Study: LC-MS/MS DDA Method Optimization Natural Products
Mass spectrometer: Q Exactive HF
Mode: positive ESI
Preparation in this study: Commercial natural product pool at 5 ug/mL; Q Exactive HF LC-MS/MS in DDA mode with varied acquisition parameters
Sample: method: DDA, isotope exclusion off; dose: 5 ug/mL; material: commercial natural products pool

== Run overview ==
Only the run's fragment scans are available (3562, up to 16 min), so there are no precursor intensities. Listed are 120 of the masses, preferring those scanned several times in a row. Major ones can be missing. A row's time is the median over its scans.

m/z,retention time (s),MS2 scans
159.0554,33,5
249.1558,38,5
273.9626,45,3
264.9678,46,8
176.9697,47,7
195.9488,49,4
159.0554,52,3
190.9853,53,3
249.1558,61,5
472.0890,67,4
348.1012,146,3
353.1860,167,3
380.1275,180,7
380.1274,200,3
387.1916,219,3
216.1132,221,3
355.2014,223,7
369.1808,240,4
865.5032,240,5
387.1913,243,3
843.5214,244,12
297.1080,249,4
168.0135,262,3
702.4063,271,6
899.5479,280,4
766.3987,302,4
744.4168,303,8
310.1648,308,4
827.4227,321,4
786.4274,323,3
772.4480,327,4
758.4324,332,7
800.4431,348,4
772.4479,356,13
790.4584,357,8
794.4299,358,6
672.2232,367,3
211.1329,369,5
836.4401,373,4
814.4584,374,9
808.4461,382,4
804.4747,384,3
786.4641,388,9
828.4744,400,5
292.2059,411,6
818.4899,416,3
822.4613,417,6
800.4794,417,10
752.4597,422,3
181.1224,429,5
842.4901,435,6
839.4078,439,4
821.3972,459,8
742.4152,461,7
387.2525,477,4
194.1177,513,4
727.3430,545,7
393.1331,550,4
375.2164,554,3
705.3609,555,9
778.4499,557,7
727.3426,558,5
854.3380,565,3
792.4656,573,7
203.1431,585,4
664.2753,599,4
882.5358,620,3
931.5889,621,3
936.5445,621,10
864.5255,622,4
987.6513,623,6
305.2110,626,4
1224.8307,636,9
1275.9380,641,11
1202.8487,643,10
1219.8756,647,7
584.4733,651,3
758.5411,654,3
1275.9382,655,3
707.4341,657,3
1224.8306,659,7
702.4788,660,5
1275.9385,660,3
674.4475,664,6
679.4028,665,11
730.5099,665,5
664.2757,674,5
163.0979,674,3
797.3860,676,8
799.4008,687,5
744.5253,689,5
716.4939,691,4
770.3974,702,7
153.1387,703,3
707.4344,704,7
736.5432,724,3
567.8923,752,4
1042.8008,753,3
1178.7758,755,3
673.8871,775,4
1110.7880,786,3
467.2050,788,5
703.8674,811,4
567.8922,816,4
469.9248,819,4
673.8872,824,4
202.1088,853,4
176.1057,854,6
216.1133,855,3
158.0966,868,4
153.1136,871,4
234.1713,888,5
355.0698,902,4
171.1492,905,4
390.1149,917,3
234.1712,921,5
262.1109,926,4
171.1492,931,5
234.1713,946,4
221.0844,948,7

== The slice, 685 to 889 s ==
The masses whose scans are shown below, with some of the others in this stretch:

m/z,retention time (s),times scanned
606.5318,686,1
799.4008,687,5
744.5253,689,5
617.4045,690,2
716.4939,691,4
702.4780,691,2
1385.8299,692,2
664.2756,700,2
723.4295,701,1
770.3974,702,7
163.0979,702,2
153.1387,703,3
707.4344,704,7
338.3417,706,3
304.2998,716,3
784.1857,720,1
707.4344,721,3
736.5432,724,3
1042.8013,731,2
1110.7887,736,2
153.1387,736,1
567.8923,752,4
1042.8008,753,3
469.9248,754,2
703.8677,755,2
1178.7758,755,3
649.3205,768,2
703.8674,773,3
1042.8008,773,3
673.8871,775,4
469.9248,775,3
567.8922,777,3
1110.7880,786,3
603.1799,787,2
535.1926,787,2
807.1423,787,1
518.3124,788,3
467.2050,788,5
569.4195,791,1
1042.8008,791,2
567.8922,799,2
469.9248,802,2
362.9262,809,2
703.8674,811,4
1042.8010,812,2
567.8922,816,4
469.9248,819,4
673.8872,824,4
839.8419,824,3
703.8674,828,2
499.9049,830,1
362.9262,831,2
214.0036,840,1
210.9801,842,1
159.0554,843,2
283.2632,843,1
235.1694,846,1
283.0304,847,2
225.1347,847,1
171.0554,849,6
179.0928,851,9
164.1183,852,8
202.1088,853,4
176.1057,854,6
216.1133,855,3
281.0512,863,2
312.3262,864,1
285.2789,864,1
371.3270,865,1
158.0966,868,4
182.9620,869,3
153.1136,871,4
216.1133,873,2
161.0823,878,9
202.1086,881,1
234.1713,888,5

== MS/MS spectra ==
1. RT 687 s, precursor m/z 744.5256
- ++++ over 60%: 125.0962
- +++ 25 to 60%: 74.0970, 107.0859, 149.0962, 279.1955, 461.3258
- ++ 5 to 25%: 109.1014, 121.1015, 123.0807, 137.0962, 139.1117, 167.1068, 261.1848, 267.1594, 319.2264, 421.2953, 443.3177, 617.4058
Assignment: Ion formula C40H74NO11+; adduct and structure open. Confidence 0.99.
Peaks:
107.0859 C8H11+
109.1014 C8H13+
121.1015 C9H13+
123.0807 C8H11O+
125.0962 C8H13O+
137.0962 C9H13O+
139.1117 C9H15O+
149.0962 C10H13O+
167.1068 C10H15O2+
261.1848 C17H25O2+
267.1594 C15H23O4+
279.1955 C17H27O3+
319.2264 C20H31O3+
421.2953 C25H41O5+

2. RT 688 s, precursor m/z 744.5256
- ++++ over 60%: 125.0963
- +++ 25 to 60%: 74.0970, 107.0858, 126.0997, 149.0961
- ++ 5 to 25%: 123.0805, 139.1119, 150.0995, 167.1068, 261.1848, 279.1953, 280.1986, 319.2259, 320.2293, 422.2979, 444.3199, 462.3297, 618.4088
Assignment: Ion formula C40H74NO11+; adduct and structure open. Confidence 0.99.
Peaks:
107.0858 C8H11+
123.0805 C8H11O+
125.0963 C8H13O+
139.1119 C9H15O+
149.0961 C10H13O+
167.1068 C10H15O2+
261.1848 C17H25O2+
279.1953 C17H27O3+

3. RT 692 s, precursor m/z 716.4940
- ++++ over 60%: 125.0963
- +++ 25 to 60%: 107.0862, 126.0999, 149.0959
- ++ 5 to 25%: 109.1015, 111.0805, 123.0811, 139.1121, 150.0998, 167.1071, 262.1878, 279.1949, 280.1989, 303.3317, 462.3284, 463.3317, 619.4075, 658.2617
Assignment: Likely formula C38H66O11 ([M+NH4]+, ion C38H70NO11+). Confidence 0.94.
Peaks:
107.0862 C8H11+
109.1015 C8H13+
111.0805 C7H11O+
123.0811 C8H11O+
125.0963 C8H13O+
139.1121 C9H15O+
149.0959 C10H13O+
167.1071 C10H15O2+
279.1949 C17H27O3+
619.4075 C32H59O11+ loss of C6H11N

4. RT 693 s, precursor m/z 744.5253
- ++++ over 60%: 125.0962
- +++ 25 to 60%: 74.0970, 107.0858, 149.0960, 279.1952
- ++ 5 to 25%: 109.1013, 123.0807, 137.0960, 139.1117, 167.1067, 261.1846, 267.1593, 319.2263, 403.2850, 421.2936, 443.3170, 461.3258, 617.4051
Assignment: Ion formula C40H74NO11+; adduct and structure open. Confidence 0.99.
Peaks:
107.0858 C8H11+
109.1013 C8H13+
123.0807 C8H11O+
125.0962 C8H13O+
137.0960 C9H13O+
139.1117 C9H15O+
149.0960 C10H13O+
167.1067 C10H15O2+
261.1846 C17H25O2+
267.1593 C15H23O4+
279.1952 C17H27O3+
319.2263 C20H31O3+
403.2850 C25H39O4+

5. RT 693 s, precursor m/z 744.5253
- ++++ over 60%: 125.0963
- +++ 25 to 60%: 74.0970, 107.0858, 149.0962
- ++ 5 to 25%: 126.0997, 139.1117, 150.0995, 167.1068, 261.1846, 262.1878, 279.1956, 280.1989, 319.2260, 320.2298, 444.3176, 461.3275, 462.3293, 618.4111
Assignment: Ion formula C40H74NO11+; adduct and structure open. Confidence 0.99.
Peaks:
107.0858 C8H11+
125.0963 C8H13O+
139.1117 C9H15O+
149.0962 C10H13O+
167.1068 C10H15O2+
261.1846 C17H25O2+
279.1956 C17H27O3+

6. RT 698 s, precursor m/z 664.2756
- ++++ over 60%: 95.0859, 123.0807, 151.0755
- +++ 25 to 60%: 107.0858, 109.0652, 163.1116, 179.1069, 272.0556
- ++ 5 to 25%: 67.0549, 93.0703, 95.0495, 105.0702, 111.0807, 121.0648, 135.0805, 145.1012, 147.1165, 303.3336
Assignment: Ion formula C36H42NO11+; adduct and structure open. Confidence 0.93.
Peaks:
67.0549 C5H7+
93.0703 C7H9+
95.0495 C6H7O+
95.0859 C7H11+
105.0702 C8H9+
107.0858 C8H11+
109.0652 C7H9O+
111.0807 C7H11O+
121.0648 C8H9O+
123.0807 C8H11O+
135.0805 C9H11O+
145.1012 C11H13+
147.1165 C11H15+
151.0755 C9H11O2+
163.1116 C11H15O+
179.1069 C11H15O2+
272.0556 C14H10NO5+

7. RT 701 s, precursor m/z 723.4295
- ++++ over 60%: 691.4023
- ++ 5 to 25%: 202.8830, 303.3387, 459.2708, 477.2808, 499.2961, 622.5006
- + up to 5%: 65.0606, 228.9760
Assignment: Likely formula C37H64O12 ([M+Na]+, ion C37H64NaO12+). Confidence 0.95.
Peaks:
691.4023 C36H60NaO11+ loss of CH4O

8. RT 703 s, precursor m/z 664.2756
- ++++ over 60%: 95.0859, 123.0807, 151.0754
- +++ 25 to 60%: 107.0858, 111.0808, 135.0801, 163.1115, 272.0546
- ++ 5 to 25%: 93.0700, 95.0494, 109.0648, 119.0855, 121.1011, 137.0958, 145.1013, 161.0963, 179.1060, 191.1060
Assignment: Ion formula C36H42NO11+; adduct and structure open. Confidence 0.93.
Peaks:
93.0700 C7H9+
95.0494 C6H7O+
95.0859 C7H11+
107.0858 C8H11+
109.0648 C7H9O+
111.0808 C7H11O+
119.0855 C9H11+
121.1011 C9H13+
123.0807 C8H11O+
135.0801 C9H11O+
137.0958 C9H13O+
145.1013 C11H13+
151.0754 C9H11O2+
161.0963 C11H13O+
163.1115 C11H15O+
179.1060 C11H15O2+
191.1060 C12H15O2+

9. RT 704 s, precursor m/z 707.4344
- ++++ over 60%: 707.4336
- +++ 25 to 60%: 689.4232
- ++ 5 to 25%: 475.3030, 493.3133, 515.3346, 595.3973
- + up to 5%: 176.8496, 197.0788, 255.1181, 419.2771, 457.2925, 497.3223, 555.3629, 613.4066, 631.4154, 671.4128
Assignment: Likely formula C37H64O11 ([M+Na]+, ion C37H64NaO11+). Confidence 1.00.
Possible structures for C37H64O11 [M+Na]+ (probability):
CCC1(C2CCC(CC)(C3OC(C4OC(O)(CO)C(C)CC4C)CC3C)O2)CCC2(CC(O)C(C)C(C(C)C(OC)C(C)C(=O)O)O2)O1, p=0.13
CCC(C(=O)O)C(OC)C(C)C1OC2(CCC(C)(C3CCC(CC)(C4OC(C5OC(O)(CO)C(C)CC5C)CC4C)O3)O2)CC(O)C1C, p=0.08
CCC1(C2OC(C3OC(O)(CO)C(C)CC3C)CC2C)CCC(C2(C)CCC3(CC(OC)C(C)C(C(C)C(OC)C(C)C(=O)O)O3)O2)O1, p=0.04
other, p=0.75
Peaks:
457.2925 C26H42NaO5+
475.3030 C26H44NaO6+
493.3133 C26H46NaO7+
515.3346 C29H48NaO6+ loss of C8H16O5
613.4066 C35H58NaO7+ loss of C2H6O4
689.4232 C37H62NaO10+ loss of H2O
707.4336 C37H64NaO11+ (precursor)

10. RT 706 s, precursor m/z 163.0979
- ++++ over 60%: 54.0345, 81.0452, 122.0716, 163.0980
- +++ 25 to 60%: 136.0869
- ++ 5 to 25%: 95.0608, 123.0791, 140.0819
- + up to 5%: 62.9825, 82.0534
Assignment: Ion formula C8H11N4+; adduct and structure open. Confidence 1.00.
Peaks:
54.0345 C3H4N+ loss of C5H7N3
81.0452 C4H5N2+ loss of C4H6N2
95.0608 C5H7N2+ loss of C3H4N2
122.0716 C6H8N3+ loss of C2H3N
136.0869 C7H10N3+ loss of HCN
163.0980 C8H11N4+ (precursor)

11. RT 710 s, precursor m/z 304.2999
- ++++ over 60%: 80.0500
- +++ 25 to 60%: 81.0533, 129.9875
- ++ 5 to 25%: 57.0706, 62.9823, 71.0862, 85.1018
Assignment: [M]+ of C21H38N: Cetylpyridinium, CCCCCCCCCCCCCCCC[n+]1ccccc1, or an isomer much like it. Confidence 0.92. Class: Pyridines and derivatives.
Peaks:
57.0706 C4H9+
71.0862 C5H11+
80.0500 C5H6N+
85.1018 C6H13+

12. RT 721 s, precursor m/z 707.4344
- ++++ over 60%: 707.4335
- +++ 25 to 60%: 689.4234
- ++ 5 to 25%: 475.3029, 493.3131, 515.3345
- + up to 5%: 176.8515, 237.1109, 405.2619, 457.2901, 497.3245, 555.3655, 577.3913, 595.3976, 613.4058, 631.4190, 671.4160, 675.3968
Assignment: Likely formula C37H64O11 ([M+Na]+, ion C37H64NaO11+). Confidence 1.00.
Possible structures for C37H64O11 [M+Na]+ (probability):
CCC1(C2CCC(CC)(C3OC(C4OC(O)(CO)C(C)CC4C)CC3C)O2)CCC2(CC(O)C(C)C(C(C)C(OC)C(C)C(=O)O)O2)O1, p=0.13
CCC(C(=O)O)C(OC)C(C)C1OC2(CCC(C)(C3CCC(CC)(C4OC(C5OC(O)(CO)C(C)CC5C)CC4C)O3)O2)CC(O)C1C, p=0.08
CCC1(C2OC(C3OC(O)(CO)C(C)CC3C)CC2C)CCC(C2(C)CCC3(CC(OC)C(C)C(C(C)C(OC)C(C)C(=O)O)O3)O2)O1, p=0.04
other, p=0.75
Peaks:
475.3029 C26H44NaO6+
493.3131 C26H46NaO7+
497.3245 C29H46NaO5+
515.3345 C29H48NaO6+ loss of C8H16O5
689.4234 C37H62NaO10+ loss of H2O
707.4335 C37H64NaO11+ (precursor)

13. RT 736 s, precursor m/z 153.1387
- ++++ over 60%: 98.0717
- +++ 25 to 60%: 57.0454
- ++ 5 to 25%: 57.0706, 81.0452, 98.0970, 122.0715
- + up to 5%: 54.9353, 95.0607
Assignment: Ion formula C9H17N2+; adduct and structure open. Another ion of the same compound would help confirm this. Much of the strong signal is not assigned to this ion.

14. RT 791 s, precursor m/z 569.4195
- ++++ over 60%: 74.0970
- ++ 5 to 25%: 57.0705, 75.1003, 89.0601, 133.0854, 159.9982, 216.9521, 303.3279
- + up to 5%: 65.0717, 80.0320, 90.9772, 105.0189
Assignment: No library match. No confident formula. Low-mass fragments fit 89.0601 C4H9O2+, 74.0970 C4H12N+.

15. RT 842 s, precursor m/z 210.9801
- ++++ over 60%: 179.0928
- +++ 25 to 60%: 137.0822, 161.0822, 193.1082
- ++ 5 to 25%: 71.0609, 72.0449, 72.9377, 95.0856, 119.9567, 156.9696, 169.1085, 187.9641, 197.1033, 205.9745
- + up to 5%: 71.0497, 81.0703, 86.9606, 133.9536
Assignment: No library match. No confident formula.

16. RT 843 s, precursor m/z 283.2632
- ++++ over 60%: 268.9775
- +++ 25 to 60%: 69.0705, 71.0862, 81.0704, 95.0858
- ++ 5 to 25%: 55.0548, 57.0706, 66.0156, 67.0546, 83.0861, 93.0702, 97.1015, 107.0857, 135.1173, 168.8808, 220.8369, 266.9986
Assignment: Ion formula C18H35O2+; adduct and structure open. Confidence 1.00.
Peaks:
55.0548 C4H7+
57.0706 C4H9+
67.0546 C5H7+
69.0705 C5H9+
71.0862 C5H11+
81.0704 C6H9+
83.0861 C6H11+
93.0702 C7H9+
95.0858 C7H11+ loss of C11H24O2
97.1015 C7H13+ loss of C11H22O2
107.0857 C8H11+
135.1173 C10H15+

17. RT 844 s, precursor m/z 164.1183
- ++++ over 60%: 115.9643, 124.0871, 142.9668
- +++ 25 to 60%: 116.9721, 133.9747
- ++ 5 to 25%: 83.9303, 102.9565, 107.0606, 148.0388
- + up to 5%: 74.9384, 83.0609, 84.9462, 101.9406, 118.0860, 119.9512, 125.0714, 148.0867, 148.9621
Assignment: Ion formula probably C9H14N3+. This scan alone may not settle the call. Much of the strong signal is not assigned to this ion.

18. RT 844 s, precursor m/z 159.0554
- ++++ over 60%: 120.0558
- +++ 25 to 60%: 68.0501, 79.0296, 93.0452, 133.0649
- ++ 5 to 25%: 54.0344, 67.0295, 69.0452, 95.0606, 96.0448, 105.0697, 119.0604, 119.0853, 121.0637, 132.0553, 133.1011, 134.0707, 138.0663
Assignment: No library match. No confident formula. Low-mass fragments fit 119.0604 C7H7N2+, 95.0606 C5H7N2+, 93.0452 C5H5N2+, 79.0296 C4H3N2+, 67.0295 C3H3N2+.

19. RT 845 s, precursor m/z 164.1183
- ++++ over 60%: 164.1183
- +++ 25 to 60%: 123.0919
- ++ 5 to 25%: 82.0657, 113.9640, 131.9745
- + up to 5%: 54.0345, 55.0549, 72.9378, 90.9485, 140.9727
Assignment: Ion formula C9H14N3+; adduct and structure open. This scan alone may not settle the call. Confidence 0.96.
Peaks:
55.0549 C4H7+ loss of C5H7N3
82.0657 C5H8N+ loss of C4H6N2
123.0919 C7H11N2+ loss of C2H3N
164.1183 C9H14N3+ (precursor)

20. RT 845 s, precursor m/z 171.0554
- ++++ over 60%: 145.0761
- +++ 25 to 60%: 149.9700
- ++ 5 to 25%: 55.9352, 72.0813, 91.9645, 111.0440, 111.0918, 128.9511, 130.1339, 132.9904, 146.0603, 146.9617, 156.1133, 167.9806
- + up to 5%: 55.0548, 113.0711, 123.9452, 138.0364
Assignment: Ion formula C10H7N2O+; adduct and structure open. Possibly formed in the source. Much of the strong signal is not assigned to this ion.

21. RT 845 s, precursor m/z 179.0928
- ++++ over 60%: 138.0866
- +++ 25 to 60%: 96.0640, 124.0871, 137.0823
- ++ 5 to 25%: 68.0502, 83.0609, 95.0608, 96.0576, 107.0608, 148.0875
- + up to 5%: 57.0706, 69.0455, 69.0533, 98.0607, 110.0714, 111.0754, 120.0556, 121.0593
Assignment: Likely formula C8H10N4O ([M+H]+, ion C8H11N4O+). This scan alone may not settle the call. Confidence 0.85.
Peaks:
57.0706 C4H9+ loss of C4H2N4O
68.0502 C4H6N+ loss of C4H5N3O
83.0609 C4H7N2+ loss of C4H4N2O
95.0608 C5H7N2+ loss of C3H4N2O
107.0608 C6H7N2+ loss of C2H4N2O
110.0714 C5H8N3+ loss of C3H3NO
124.0871 C6H10N3+ loss of C2HNO
137.0823 C6H9N4+ loss of C2H2O

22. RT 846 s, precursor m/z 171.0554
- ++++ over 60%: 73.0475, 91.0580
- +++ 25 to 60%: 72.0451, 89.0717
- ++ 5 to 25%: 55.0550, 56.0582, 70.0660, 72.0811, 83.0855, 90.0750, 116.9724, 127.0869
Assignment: Ion formula C10H7N2O+; adduct and structure open. Possibly formed in the source. Much of the strong signal is not assigned to this ion.

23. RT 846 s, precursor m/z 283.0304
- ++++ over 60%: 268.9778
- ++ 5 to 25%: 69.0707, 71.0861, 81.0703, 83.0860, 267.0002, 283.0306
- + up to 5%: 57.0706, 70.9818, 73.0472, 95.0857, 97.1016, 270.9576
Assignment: Reads as inorganic or metal-containing ion. This scan alone may not settle the call. Confidence 0.78.

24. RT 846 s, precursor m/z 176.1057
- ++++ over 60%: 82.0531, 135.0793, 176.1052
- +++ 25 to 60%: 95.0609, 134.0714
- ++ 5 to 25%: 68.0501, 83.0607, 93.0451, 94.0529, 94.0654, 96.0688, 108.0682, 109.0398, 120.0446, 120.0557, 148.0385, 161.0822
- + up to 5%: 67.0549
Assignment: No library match. No confident formula. Low-mass fragments fit 161.0822 C8H9N4+, 134.0714 C7H8N3+, 120.0557 C6H6N3+, 94.0654 C6H8N+.

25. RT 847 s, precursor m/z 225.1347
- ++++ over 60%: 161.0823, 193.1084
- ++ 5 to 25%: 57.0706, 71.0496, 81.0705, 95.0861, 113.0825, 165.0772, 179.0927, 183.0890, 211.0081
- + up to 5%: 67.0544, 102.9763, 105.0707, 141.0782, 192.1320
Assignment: Ion formula C10H17N4O2+; adduct and structure open. Confidence 0.97.
Peaks:
57.0706 C4H9+ loss of C6H8N4O2
67.0544 C5H7+ loss of C5H10N4O2
71.0496 C4H7O+ loss of C6H10N4O
81.0705 C6H9+ loss of C4H8N4O2
95.0861 C7H11+ loss of C3H6N4O2
105.0707 C8H9+ loss of C2H8N4O2
113.0825 C4H9N4+ loss of C6H8O2
141.0782 C5H9N4O+ loss of C5H8O
161.0823 C8H9N4+
165.0772 C7H9N4O+ loss of C3H8O
179.0927 C8H11N4O+ loss of C2H6O
193.1084 C9H13N4O+ loss of CH4O

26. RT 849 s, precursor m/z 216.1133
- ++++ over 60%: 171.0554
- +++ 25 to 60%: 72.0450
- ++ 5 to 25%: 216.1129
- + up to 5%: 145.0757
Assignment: Likely formula C12H13N3O ([M+H]+, ion C12H14N3O+). Confidence 0.96.
Peaks:
72.0450 C3H6NO+ loss of C9H8N2
145.0757 C9H9N2+ loss of C3H5NO
171.0554 C10H7N2O+ loss of C2H7N
216.1129 C12H14N3O+ (precursor)

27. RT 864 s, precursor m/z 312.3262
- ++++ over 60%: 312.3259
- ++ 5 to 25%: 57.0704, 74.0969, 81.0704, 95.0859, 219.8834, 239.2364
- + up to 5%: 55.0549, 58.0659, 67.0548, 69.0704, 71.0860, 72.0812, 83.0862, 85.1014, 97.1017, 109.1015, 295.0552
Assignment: Likely formula C20H41NO ([M+H]+, ion C20H42NO+). Confidence 0.72.
Peaks:
55.0549 C4H7+
57.0704 C4H9+
58.0659 C3H8N+
67.0548 C5H7+
69.0704 C5H9+
71.0860 C5H11+
72.0812 C4H10N+
74.0969 C4H12N+
81.0704 C6H9+
83.0862 C6H11+
85.1014 C6H13+
95.0859 C7H11+
97.1017 C7H13+
109.1015 C8H13+
239.2364 C16H31O+ loss of C4H11N
312.3259 C20H42NO+ (precursor)

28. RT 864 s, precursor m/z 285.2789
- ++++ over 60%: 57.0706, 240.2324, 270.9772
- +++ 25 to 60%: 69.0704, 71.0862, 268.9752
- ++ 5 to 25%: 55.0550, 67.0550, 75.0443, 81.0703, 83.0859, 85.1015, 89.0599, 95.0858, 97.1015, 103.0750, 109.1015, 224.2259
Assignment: Likely formula C18H36O2 ([M+H]+, ion C18H37O2+). Confidence 0.95.
Peaks:
55.0550 C4H7+
57.0706 C4H9+
67.0550 C5H7+
69.0704 C5H9+
71.0862 C5H11+
75.0443 C3H7O2+
81.0703 C6H9+
83.0859 C6H11+
85.1015 C6H13+
95.0858 C7H11+
97.1015 C7H13+ loss of C11H24O2
103.0750 C5H11O2+ loss of C13H26
109.1015 C8H13+

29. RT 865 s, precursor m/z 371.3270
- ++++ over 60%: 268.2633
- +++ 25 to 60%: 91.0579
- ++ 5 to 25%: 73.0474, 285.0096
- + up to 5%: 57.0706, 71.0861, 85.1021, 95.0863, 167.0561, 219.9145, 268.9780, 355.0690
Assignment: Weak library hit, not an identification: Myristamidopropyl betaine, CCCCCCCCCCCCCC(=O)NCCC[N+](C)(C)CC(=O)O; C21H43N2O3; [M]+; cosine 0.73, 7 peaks. Formula candidates: C21H43N2O3+, score 0.12.

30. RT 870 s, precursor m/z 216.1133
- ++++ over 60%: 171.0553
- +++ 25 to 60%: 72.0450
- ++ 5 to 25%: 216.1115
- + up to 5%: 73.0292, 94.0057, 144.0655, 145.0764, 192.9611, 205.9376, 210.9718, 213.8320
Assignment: Likely formula C12H13N3O ([M+H]+, ion C12H14N3O+). Confidence 0.96.
Peaks:
72.0450 C3H6NO+ loss of C9H8N2
145.0764 C9H9N2+ loss of C3H5NO
171.0553 C10H7N2O+ loss of C2H7N
216.1115 C12H14N3O+ (precursor)

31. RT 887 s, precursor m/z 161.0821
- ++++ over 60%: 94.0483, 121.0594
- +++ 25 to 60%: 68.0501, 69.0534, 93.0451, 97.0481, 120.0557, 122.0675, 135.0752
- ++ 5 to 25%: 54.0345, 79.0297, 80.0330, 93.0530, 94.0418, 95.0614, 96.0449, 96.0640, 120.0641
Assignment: Ion formula probably C8H9N4+. Much of the strong signal is not assigned to this ion.

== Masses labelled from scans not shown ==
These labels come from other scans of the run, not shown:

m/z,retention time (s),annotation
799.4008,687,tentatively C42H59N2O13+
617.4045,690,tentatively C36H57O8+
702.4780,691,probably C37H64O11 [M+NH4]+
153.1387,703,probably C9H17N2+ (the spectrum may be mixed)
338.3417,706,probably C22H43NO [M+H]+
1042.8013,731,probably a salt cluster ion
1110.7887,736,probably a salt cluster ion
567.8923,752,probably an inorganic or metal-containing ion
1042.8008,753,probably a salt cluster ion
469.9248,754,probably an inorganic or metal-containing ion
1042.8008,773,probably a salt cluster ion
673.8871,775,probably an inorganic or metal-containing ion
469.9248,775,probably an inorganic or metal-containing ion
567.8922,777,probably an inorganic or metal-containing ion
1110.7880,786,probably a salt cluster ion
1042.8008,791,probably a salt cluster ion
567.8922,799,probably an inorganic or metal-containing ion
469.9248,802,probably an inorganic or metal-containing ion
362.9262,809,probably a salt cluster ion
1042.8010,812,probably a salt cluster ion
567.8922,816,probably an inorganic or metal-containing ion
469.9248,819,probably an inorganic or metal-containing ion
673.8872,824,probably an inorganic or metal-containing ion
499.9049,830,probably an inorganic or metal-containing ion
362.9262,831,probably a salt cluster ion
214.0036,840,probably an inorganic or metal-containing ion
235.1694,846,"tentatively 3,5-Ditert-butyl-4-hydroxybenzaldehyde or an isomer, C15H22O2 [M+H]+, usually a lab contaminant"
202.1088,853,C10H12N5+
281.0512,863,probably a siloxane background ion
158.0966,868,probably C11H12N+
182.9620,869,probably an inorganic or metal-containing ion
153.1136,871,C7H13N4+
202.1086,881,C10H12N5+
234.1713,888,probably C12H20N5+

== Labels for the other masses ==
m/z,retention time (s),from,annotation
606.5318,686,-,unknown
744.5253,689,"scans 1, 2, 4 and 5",C40H74NO11+
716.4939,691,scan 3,probably C38H66O11 [M+NH4]+
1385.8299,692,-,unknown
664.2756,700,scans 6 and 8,C36H42NO11+
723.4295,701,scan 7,probably C37H64O12 [M+Na]+
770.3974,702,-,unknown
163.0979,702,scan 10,C8H11N4+
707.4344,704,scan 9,probably C37H64O11 [M+Na]+
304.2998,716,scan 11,"Cetylpyridinium or an isomer, C21H38N [M]+, usually a lab contaminant"
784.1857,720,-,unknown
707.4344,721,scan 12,probably C37H64O11 [M+Na]+
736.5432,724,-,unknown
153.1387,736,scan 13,probably C9H17N2+ (the spectrum may be mixed)
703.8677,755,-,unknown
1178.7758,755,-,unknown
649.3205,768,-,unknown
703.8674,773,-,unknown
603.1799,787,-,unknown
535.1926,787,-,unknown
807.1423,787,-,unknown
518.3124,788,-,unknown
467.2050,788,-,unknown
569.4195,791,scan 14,unknown
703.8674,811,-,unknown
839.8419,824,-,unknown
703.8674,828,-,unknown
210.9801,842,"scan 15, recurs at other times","unknown (perhaps background, or a peak's tail)"
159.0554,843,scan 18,unknown
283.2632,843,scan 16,C18H35O2+
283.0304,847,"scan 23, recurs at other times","probably an inorganic or metal-containing ion (perhaps background, or a peak's tail)"
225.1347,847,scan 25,C10H17N4O2+
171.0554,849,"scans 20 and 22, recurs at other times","probably C10H7N2O+ (the spectrum may be mixed) (perhaps background, or a peak's tail)"
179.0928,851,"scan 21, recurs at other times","probably C8H10N4O [M+H]+ (perhaps background, or a peak's tail)"
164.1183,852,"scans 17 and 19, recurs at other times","tentatively C9H14N3+ (the spectrum may be mixed) (perhaps background, or a peak's tail)"
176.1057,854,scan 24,unknown
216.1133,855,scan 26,probably C12H13N3O [M+H]+
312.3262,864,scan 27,probably C20H41NO [M+H]+
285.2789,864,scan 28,probably C18H36O2 [M+H]+
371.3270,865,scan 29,unknown
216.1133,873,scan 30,probably C12H13N3O [M+H]+
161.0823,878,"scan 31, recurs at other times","tentatively C8H9N4+ (the spectrum may be mixed) (perhaps background, or a peak's tail)"